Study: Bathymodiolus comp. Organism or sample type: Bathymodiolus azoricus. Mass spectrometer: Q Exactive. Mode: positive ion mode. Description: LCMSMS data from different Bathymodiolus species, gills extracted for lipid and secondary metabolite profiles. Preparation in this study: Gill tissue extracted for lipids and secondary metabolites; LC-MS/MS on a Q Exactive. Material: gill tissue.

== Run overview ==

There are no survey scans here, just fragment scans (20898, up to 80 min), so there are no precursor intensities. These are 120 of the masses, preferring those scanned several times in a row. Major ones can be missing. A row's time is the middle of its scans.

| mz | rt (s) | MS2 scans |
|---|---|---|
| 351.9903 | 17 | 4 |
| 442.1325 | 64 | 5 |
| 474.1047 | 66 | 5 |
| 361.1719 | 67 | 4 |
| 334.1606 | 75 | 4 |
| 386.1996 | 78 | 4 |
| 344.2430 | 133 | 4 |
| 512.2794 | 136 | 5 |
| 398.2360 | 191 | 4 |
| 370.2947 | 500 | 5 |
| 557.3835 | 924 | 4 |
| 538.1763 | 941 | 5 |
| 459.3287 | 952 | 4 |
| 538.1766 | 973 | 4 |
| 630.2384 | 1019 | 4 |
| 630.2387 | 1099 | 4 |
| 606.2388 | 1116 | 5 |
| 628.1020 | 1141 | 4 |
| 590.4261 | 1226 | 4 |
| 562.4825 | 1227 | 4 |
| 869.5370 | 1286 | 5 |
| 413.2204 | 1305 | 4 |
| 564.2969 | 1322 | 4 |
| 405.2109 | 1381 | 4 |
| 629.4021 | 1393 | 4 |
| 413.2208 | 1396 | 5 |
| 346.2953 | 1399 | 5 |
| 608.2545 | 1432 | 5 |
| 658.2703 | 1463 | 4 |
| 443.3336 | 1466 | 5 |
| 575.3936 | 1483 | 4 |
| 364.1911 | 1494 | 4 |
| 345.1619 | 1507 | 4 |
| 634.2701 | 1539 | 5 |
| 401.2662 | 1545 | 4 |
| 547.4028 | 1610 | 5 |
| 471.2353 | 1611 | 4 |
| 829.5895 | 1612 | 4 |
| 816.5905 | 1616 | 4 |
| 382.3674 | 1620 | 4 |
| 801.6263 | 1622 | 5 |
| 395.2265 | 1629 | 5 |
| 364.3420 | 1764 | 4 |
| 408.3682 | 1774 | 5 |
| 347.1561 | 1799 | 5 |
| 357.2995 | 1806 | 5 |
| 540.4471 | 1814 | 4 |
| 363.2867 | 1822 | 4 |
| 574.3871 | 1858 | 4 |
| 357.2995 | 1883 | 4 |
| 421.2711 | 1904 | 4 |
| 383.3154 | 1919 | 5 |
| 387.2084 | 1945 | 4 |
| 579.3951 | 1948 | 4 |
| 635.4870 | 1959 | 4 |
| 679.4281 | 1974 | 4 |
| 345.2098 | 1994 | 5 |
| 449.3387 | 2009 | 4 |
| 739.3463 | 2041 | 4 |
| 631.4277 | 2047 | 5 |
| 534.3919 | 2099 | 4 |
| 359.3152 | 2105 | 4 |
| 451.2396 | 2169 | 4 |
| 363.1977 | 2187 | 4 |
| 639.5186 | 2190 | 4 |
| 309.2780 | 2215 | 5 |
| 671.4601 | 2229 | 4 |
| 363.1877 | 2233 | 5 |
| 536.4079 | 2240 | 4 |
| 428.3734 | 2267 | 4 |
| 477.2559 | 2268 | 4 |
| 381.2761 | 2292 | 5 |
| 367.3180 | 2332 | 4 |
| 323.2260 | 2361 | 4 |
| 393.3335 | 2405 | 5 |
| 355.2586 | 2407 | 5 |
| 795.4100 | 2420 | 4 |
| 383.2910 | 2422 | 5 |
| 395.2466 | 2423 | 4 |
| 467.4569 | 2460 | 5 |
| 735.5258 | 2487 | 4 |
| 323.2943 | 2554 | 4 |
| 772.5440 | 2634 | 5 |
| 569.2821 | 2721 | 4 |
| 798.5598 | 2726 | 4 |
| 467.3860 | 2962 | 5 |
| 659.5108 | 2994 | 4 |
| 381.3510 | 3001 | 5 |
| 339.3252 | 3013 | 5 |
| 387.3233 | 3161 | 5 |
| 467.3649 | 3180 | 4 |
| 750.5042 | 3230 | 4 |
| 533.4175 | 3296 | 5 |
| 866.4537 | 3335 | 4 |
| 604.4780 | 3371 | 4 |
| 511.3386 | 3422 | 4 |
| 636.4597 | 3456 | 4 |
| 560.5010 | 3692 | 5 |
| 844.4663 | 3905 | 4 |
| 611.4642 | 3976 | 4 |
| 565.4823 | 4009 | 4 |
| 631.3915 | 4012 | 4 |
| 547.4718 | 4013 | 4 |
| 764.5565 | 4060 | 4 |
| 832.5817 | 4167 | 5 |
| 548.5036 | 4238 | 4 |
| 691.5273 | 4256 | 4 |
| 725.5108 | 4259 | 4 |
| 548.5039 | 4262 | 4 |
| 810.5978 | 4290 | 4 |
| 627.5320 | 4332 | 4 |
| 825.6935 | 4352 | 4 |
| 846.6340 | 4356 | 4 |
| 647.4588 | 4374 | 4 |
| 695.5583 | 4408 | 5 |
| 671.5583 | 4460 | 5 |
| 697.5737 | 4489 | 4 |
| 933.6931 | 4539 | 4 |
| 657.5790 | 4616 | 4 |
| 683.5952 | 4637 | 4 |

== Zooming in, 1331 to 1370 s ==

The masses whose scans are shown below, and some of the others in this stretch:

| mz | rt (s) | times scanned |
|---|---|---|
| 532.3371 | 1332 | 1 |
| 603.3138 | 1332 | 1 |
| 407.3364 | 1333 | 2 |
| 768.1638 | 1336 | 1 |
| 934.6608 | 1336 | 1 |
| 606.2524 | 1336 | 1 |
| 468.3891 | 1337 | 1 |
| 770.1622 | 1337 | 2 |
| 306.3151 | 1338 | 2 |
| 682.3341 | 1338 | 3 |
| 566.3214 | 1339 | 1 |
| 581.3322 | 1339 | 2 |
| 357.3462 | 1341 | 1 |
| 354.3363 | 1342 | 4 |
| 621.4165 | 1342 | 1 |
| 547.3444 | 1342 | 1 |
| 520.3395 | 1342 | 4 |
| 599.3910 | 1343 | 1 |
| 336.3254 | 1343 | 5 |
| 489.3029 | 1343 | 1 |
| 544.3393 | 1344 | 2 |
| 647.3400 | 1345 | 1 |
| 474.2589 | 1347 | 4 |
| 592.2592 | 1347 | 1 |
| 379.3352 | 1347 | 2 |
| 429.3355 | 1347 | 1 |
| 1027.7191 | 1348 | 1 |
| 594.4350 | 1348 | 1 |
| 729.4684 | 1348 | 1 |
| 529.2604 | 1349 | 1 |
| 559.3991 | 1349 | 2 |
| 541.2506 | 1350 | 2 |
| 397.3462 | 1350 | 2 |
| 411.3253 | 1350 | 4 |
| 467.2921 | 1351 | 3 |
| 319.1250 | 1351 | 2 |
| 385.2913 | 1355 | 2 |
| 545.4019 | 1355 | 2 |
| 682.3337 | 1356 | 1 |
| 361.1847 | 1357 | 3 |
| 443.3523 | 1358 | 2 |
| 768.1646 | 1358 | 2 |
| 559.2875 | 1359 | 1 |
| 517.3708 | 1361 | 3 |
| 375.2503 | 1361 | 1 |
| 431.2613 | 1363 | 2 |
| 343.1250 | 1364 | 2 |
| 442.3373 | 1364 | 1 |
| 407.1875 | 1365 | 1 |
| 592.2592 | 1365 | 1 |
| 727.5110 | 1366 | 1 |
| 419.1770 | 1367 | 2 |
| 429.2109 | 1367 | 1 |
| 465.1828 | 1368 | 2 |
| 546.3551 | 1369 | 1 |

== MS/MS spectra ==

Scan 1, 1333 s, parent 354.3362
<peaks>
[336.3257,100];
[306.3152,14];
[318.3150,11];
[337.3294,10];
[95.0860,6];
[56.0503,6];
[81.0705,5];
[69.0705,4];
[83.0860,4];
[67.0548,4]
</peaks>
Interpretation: Level 3: related to SPB 17:1;O2, with +C5H8 (+68.0626 Da). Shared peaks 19, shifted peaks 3. So [M+H]+ of C22H43NO2. The scaffold is a hypothesis.
Annotated peaks: 56.0503: C3H6N+; 67.0548: C5H7+; 69.0705: C5H9+; 81.0705: C6H9+; 83.0860: C6H11+; 95.0860: C7H11+; 306.3152: C21H40N+ (loss of CH4O2); 318.3150: C22H40N+ (loss of 2 H2O); 336.3257: C22H42NO+ (loss of H2O)

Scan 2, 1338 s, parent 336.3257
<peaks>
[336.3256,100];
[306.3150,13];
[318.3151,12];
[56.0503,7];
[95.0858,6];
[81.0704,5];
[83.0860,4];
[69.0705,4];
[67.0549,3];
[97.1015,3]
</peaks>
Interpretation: Ion formula C22H42NO+; adduct and structure open. Estimated probability 0.99.
Annotated peaks: 56.0503: C3H6N+; 67.0549: C5H7+; 69.0705: C5H9+; 81.0704: C6H9+; 83.0860: C6H11+; 95.0858: C7H11+; 97.1015: C7H13+; 306.3150: C21H40N+ (loss of CH2O); 318.3151: C22H40N+ (loss of H2O); 336.3256: precursor

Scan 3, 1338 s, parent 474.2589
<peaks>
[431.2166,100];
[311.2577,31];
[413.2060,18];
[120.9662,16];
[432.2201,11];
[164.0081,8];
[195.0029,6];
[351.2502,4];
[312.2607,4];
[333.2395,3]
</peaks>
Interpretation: Tentatively the lipid LPE 16:1 (C21H42NO7P, [M+Na]+). Estimated probability 0.52.
Annotated peaks: 164.0081: C2H8NNaO4P+; 195.0029: C3H9NaO6P+; 413.2060: C19H35NaO6P+ (loss of C2H7NO); 431.2166: C19H37NaO7P+ (loss of C2H5N)

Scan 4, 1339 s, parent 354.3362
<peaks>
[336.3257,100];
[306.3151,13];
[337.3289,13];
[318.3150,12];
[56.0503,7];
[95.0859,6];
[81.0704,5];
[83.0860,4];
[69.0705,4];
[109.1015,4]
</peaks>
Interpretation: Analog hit: SPB 17:1;O2 | [M+H]+ | delta +68.0626 | +C5H8. (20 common, 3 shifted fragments) Formula C22H43NO2, [M+H]+. The link is tentative.
Annotated peaks: 56.0503: C3H6N+; 69.0705: C5H9+; 81.0704: C6H9+; 83.0860: C6H11+; 95.0859: C7H11+; 109.1015: C8H13+; 306.3151: C21H40N+ (loss of CH4O2); 336.3257: C22H42NO+ (loss of H2O)

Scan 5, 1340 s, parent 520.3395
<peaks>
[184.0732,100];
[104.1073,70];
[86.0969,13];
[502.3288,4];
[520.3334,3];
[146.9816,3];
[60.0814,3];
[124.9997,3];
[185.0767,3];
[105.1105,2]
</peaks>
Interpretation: Likely formula C26H50NO7P ([M+H]+, ion C26H51NO7P+). Estimated probability 0.96. Class: Glycerophospholipids.
Annotated peaks: 86.0969: C5H12N+; 104.1073: C5H14NO+; 184.0732: C5H15NO4P+

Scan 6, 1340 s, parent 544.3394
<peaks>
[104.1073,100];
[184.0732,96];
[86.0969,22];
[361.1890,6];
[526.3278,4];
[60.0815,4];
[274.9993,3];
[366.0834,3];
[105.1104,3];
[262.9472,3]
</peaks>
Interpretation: Lipid: LPC 20:4 (C28H50NO7P, [M+H]+).
Annotated peaks: 86.0969: C5H12N+; 104.1073: C5H14NO+; 184.0732: C5H15NO4P+

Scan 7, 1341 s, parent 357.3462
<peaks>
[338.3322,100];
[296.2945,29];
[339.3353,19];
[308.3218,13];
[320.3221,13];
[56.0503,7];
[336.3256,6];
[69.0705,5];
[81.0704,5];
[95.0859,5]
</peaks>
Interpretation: By mass alone: 69.0705 C5H9+, 56.0503 C3H6N+. No confident formula. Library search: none.

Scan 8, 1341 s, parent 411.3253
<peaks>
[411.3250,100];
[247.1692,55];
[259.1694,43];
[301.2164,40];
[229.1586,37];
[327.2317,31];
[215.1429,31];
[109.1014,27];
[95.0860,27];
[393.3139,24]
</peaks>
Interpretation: The ion is best explained as C28H43O2+.
Annotated peaks: 95.0860: C7H11+; 109.1014: C8H13+; 215.1429: C15H19O+ (loss of C13H24O); 229.1586: C16H21O+ (loss of C12H22O); 247.1692: C16H23O2+ (loss of C12H20); 259.1694: C17H23O2+ (loss of C11H20); 301.2164: C20H29O2+ (loss of C8H14); 327.2317: C22H31O2+ (loss of C6H12); 411.3250: precursor

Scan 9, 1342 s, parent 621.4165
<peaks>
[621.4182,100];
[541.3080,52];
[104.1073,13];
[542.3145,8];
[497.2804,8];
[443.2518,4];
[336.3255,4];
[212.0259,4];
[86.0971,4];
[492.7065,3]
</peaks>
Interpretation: Ion formula C30H62NaO11+; adduct and structure open. Another ion of the same compound would help confirm this.

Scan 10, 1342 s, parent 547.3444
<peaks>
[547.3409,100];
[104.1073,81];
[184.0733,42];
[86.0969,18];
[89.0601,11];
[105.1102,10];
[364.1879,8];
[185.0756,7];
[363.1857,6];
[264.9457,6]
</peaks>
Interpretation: By mass alone: 104.1073 C5H14NO+, 89.0601 C4H9O2+, 86.0969 C5H12N+. No confident formula. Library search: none.

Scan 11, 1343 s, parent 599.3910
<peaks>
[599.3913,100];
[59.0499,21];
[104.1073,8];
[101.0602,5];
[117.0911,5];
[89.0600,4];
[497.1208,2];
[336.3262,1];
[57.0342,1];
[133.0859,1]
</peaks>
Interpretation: By mass alone: 117.0911 C6H13O2+, 104.1073 C5H14NO+, 101.0602 C5H9O2+, 89.0600 C4H9O2+, 59.0499 C3H7O+, 57.0342 C3H5O+. Ranked ion formulas (unconfirmed): C31H55N2O9+, score 0.15. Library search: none.

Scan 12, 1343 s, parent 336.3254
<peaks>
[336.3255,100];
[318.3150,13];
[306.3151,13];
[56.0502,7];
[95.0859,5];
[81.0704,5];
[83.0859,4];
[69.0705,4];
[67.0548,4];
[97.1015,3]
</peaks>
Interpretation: Ion formula C22H42NO+; adduct and structure open. Estimated probability 0.99.
Annotated peaks: 56.0502: C3H6N+; 67.0548: C5H7+; 69.0705: C5H9+; 81.0704: C6H9+; 83.0859: C6H11+; 95.0859: C7H11+; 97.1015: C7H13+; 306.3151: C21H40N+ (loss of CH2O); 318.3150: C22H40N+ (loss of H2O); 336.3255: precursor

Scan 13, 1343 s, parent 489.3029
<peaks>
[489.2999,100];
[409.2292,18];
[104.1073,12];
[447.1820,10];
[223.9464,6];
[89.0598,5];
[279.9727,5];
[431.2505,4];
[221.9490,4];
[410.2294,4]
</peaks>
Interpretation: By mass alone: 104.1073 C5H14NO+, 89.0598 C4H9O2+. No confident formula. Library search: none.

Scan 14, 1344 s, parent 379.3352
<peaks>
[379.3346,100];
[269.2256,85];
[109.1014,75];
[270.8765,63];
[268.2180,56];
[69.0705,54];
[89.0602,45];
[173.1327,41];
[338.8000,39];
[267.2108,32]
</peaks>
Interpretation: By mass alone: 173.1327 C13H17+, 109.1014 C8H13+, 89.0602 C4H9O2+, 69.0705 C5H9+. No confident formula. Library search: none.

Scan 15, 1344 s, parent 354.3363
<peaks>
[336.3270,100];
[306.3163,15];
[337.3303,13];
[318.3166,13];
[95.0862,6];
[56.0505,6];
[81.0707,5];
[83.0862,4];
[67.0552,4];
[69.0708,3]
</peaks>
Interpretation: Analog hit: SPB 17:1;O2 | [M+H]+ | delta +68.0626 | +C5H8. 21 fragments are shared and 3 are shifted. Likely C22H43NO2, observed as [M+H]+. Treat the relationship as a lead only.
Annotated peaks: 56.0505: C3H6N+; 67.0552: C5H7+; 69.0708: C5H9+; 81.0707: C6H9+; 83.0862: C6H11+; 95.0862: C7H11+; 306.3163: C21H40N+ (loss of CH4O2); 318.3166: C22H40N+ (loss of 2 H2O); 336.3270: C22H42NO+ (loss of H2O)

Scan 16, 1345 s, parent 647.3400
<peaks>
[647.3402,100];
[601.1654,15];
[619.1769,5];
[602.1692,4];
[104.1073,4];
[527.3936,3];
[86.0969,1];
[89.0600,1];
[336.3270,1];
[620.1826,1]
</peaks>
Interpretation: By mass alone: 104.1073 C5H14NO+, 89.0600 C4H9O2+, 86.0969 C5H12N+. No confident formula. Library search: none.

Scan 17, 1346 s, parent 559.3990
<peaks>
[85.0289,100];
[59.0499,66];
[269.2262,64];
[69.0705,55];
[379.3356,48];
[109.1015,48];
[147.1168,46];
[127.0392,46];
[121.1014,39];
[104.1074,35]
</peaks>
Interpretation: Mass differences fit C6H12O6 to 379.3356. By mass alone: 147.1168 C11H15+, 127.0392 C6H7O3+, 121.1014 C9H13+, 109.1015 C8H13+, 104.1074 C5H14NO+, 85.0289 C4H5O2+, 69.0705 C5H9+, 59.0499 C3H7O+. No confident formula. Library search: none.

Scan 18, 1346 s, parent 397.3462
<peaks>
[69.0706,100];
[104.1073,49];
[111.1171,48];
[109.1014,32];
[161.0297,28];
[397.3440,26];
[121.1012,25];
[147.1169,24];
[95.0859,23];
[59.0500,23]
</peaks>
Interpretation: Ion formula C28H45O+; adduct and structure open. Estimated probability 1.00. Class: Steroids and steroid derivatives.
Annotated peaks: 59.0500: C3H7O+; 69.0706: C5H9+; 95.0859: C7H11+; 109.1014: C8H13+; 111.1171: C8H15+; 121.1012: C9H13+; 147.1169: C11H15+; 397.3440: precursor

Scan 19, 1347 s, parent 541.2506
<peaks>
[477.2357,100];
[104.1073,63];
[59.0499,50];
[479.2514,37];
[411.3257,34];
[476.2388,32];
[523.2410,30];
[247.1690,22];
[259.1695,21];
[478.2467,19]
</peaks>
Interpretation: Mass differences fit H2O to 523.2410, CH2O2 + H2O to 477.2357. Ranked ion formulas (unconfirmed): C24H37N4O10+, score 0.68; C27H38N2NaO8+, score 0.26. If right, neutral C24H36N4O10, [M+H]+. If C24H37N4O10+: assigned ions: 523.2410 C24H35N4O9+, 479.2514 C23H35N4O7+, 477.2357 C23H33N4O7+, 259.1695 C17H23O2+, 247.1690 C16H23O2+, 104.1073 C5H14NO+, 59.0499 C3H7O+. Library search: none.

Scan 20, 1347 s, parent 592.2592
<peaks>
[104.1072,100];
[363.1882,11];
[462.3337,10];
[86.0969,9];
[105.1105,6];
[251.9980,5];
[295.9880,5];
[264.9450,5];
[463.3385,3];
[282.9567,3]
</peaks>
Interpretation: By mass alone: 104.1072 C5H14NO+, 86.0969 C5H12N+. No confident formula. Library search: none.

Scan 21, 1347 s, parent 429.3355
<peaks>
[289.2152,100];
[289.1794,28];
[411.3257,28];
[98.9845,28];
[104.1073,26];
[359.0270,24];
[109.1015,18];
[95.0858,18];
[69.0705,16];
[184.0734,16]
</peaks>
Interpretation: Ion formula C28H45O3+; adduct and structure open.

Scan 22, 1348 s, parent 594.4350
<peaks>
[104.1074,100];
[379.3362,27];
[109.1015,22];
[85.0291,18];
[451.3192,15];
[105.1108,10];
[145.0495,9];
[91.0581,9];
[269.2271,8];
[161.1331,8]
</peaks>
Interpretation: Tentative composition C34H60NO7+. Estimated probability 0.51.
Annotated peaks: 85.0291: C4H5O2+; 109.1015: C8H13+; 145.0495: C6H9O4+; 161.1331: C12H17+; 269.2271: C20H29+

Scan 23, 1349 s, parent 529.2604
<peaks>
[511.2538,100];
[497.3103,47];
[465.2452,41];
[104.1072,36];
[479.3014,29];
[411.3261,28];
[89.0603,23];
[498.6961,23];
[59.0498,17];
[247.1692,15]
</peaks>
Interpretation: Mass differences fit CH2O2 + H2O to 465.2452. By mass alone: 104.1072 C5H14NO+, 89.0603 C4H9O2+, 59.0498 C3H7O+. No confident formula. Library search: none.

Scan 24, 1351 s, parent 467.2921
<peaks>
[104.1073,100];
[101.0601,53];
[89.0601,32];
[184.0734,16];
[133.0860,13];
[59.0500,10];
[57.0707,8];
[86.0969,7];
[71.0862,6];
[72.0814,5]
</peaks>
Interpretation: Tentative composition C28H44KO3+. Another ion of the same compound would help confirm this.

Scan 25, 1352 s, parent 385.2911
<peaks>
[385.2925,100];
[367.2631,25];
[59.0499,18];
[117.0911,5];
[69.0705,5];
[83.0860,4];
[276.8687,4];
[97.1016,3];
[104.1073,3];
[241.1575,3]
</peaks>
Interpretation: Tentative composition C20H42NaO5+. Another ion of the same compound would help confirm this.

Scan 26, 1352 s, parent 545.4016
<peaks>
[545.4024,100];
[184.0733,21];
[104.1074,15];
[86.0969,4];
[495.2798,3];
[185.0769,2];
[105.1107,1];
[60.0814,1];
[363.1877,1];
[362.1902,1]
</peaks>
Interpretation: By mass alone: 104.1074 C5H14NO+, 86.0969 C5H12N+. No confident formula. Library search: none.

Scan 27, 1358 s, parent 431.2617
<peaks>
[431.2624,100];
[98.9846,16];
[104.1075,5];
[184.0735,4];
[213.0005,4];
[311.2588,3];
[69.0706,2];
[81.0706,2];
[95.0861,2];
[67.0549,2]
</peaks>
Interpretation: By mass alone: 104.1075 C5H14NO+, 95.0861 C7H11+, 81.0706 C6H9+, 69.0706 C5H9+, 67.0549 C5H7+. No confident formula. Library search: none.

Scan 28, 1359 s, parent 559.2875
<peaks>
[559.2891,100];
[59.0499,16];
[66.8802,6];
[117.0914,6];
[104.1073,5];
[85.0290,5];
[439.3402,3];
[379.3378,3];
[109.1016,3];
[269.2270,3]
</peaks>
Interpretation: By mass alone: 117.0914 C6H13O2+, 109.1016 C8H13+, 104.1073 C5H14NO+, 85.0290 C4H5O2+, 59.0499 C3H7O+. No confident formula. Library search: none.

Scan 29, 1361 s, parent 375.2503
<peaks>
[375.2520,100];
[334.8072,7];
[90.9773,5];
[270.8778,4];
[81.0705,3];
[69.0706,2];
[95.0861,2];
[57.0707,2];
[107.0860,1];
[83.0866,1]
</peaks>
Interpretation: By mass alone: 107.0860 C8H11+, 95.0861 C7H11+, 81.0705 C6H9+, 69.0706 C5H9+. No confident formula. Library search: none.

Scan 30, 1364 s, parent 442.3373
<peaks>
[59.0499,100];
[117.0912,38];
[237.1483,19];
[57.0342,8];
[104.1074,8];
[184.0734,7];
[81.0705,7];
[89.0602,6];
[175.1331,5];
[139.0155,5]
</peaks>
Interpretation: [M+NH4]+ of C21H44O8; probably PPG (7), CC(O)COC(C)COC(C)COC(C)COC(C)COC(C)COC(C)CO or a near isomer. Estimated probability 0.89. Class: Organooxygen compounds.
Structure candidates for C21H44O8 [M+NH4]+, most likely first: 0.32 PPG (7), CC(O)COC(C)COC(C)COC(C)COC(C)COC(C)COC(C)CO; 0.06 CC(O)COCC(C)OCC(C)OCC(C)OCC(C)OCC(C)OCC(C)O; 0.62 not listed
Annotated peaks: 57.0342: C3H5O+; 59.0499: C3H7O+; 81.0705: C6H9+; 89.0602: C4H9O2+; 117.0912: C6H13O2+; 175.1331: C9H19O3+; 237.1483: C14H21O3+

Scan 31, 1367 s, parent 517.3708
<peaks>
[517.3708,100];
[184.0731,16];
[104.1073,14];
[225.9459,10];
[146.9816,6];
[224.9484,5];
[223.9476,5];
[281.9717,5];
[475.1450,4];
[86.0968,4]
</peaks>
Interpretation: By mass alone: 104.1073 C5H14NO+, 86.0968 C5H12N+. No confident formula. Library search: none.

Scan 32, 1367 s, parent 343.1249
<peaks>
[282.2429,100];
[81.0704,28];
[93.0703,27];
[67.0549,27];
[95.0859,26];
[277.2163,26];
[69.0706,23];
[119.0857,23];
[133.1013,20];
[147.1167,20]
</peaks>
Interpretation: By mass alone: 147.1167 C11H15+, 133.1013 C10H13+, 119.0857 C9H11+, 95.0859 C7H11+, 93.0703 C7H9+, 81.0704 C6H9+, 69.0706 C5H9+, 67.0549 C5H7+. No confident formula. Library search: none.

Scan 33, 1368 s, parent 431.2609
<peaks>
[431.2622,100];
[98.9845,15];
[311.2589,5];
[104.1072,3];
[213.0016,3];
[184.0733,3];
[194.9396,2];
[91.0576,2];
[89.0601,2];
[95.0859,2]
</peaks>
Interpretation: By mass alone: 104.1072 C5H14NO+, 95.0859 C7H11+, 89.0601 C4H9O2+. No confident formula. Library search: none.

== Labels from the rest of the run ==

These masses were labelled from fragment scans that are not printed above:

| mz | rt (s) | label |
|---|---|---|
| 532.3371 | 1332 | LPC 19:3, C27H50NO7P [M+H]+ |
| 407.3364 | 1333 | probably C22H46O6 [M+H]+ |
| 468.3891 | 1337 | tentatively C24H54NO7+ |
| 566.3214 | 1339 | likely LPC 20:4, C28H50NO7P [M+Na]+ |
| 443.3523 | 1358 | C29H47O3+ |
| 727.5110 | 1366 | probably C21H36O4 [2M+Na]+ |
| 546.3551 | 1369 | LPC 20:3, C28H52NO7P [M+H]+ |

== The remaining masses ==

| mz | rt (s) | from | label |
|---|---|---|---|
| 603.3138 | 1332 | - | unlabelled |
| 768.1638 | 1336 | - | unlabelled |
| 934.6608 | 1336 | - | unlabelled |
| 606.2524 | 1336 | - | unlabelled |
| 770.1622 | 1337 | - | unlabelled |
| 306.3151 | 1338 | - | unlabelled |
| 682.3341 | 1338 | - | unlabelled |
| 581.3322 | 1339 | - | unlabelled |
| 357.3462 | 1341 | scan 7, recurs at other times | unlabelled (perhaps background, or a peak's tail) |
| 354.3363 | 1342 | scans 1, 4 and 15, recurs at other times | probably C22H43NO2 [M+H]+ (perhaps background, or a peak's tail) |
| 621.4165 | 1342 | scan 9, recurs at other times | probably C30H62NaO11+ (perhaps background, or a peak's tail) |
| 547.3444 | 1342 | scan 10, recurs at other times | unlabelled (perhaps background, or a peak's tail) |
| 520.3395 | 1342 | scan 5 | probably C26H50NO7P [M+H]+ |
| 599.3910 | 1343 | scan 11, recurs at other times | unlabelled (perhaps background, or a peak's tail) |
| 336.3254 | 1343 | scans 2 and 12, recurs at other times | C22H42NO+ (perhaps background, or a peak's tail) |
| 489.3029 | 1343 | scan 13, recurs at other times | unlabelled (perhaps background, or a peak's tail) |
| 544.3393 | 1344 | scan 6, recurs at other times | LPC 20:4, C28H50NO7P [M+H]+ (perhaps background, or a peak's tail) |
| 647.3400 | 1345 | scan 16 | unlabelled |
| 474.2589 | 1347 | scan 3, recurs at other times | tentatively LPE 16:1, C21H42NO7P [M+Na]+ (perhaps background, or a peak's tail) |
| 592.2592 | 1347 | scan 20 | unlabelled |
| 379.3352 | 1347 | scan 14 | unlabelled |
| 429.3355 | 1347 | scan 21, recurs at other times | probably C28H45O3+ (perhaps background, or a peak's tail) |
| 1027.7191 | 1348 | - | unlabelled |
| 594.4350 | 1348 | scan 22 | tentatively C34H60NO7+ |
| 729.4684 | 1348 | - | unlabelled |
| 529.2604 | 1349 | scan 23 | unlabelled |
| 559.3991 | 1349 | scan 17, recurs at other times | unlabelled (perhaps background, or a peak's tail) |
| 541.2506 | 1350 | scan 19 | unlabelled |
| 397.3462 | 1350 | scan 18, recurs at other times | C28H45O+ (perhaps background, or a peak's tail) |
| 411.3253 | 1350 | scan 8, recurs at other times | C28H43O2+ (perhaps background, or a peak's tail) |
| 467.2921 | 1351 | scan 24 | tentatively C28H44KO3+ |
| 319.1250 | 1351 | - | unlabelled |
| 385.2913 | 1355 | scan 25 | tentatively C20H42NaO5+ |
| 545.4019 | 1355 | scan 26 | unlabelled |
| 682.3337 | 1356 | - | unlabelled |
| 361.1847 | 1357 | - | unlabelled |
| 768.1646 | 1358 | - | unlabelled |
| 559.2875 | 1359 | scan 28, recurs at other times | unlabelled (perhaps background, or a peak's tail) |
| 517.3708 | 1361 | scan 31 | unlabelled |
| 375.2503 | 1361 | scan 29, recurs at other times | unlabelled (perhaps background, or a peak's tail) |
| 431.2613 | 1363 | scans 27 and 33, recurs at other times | unlabelled (perhaps background, or a peak's tail) |
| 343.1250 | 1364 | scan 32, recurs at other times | unlabelled (perhaps background, or a peak's tail) |
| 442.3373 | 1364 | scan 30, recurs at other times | likely PPG (7) or an isomer, C21H44O8 [M+NH4]+, usually a lab contaminant (perhaps background, or a peak's tail) |
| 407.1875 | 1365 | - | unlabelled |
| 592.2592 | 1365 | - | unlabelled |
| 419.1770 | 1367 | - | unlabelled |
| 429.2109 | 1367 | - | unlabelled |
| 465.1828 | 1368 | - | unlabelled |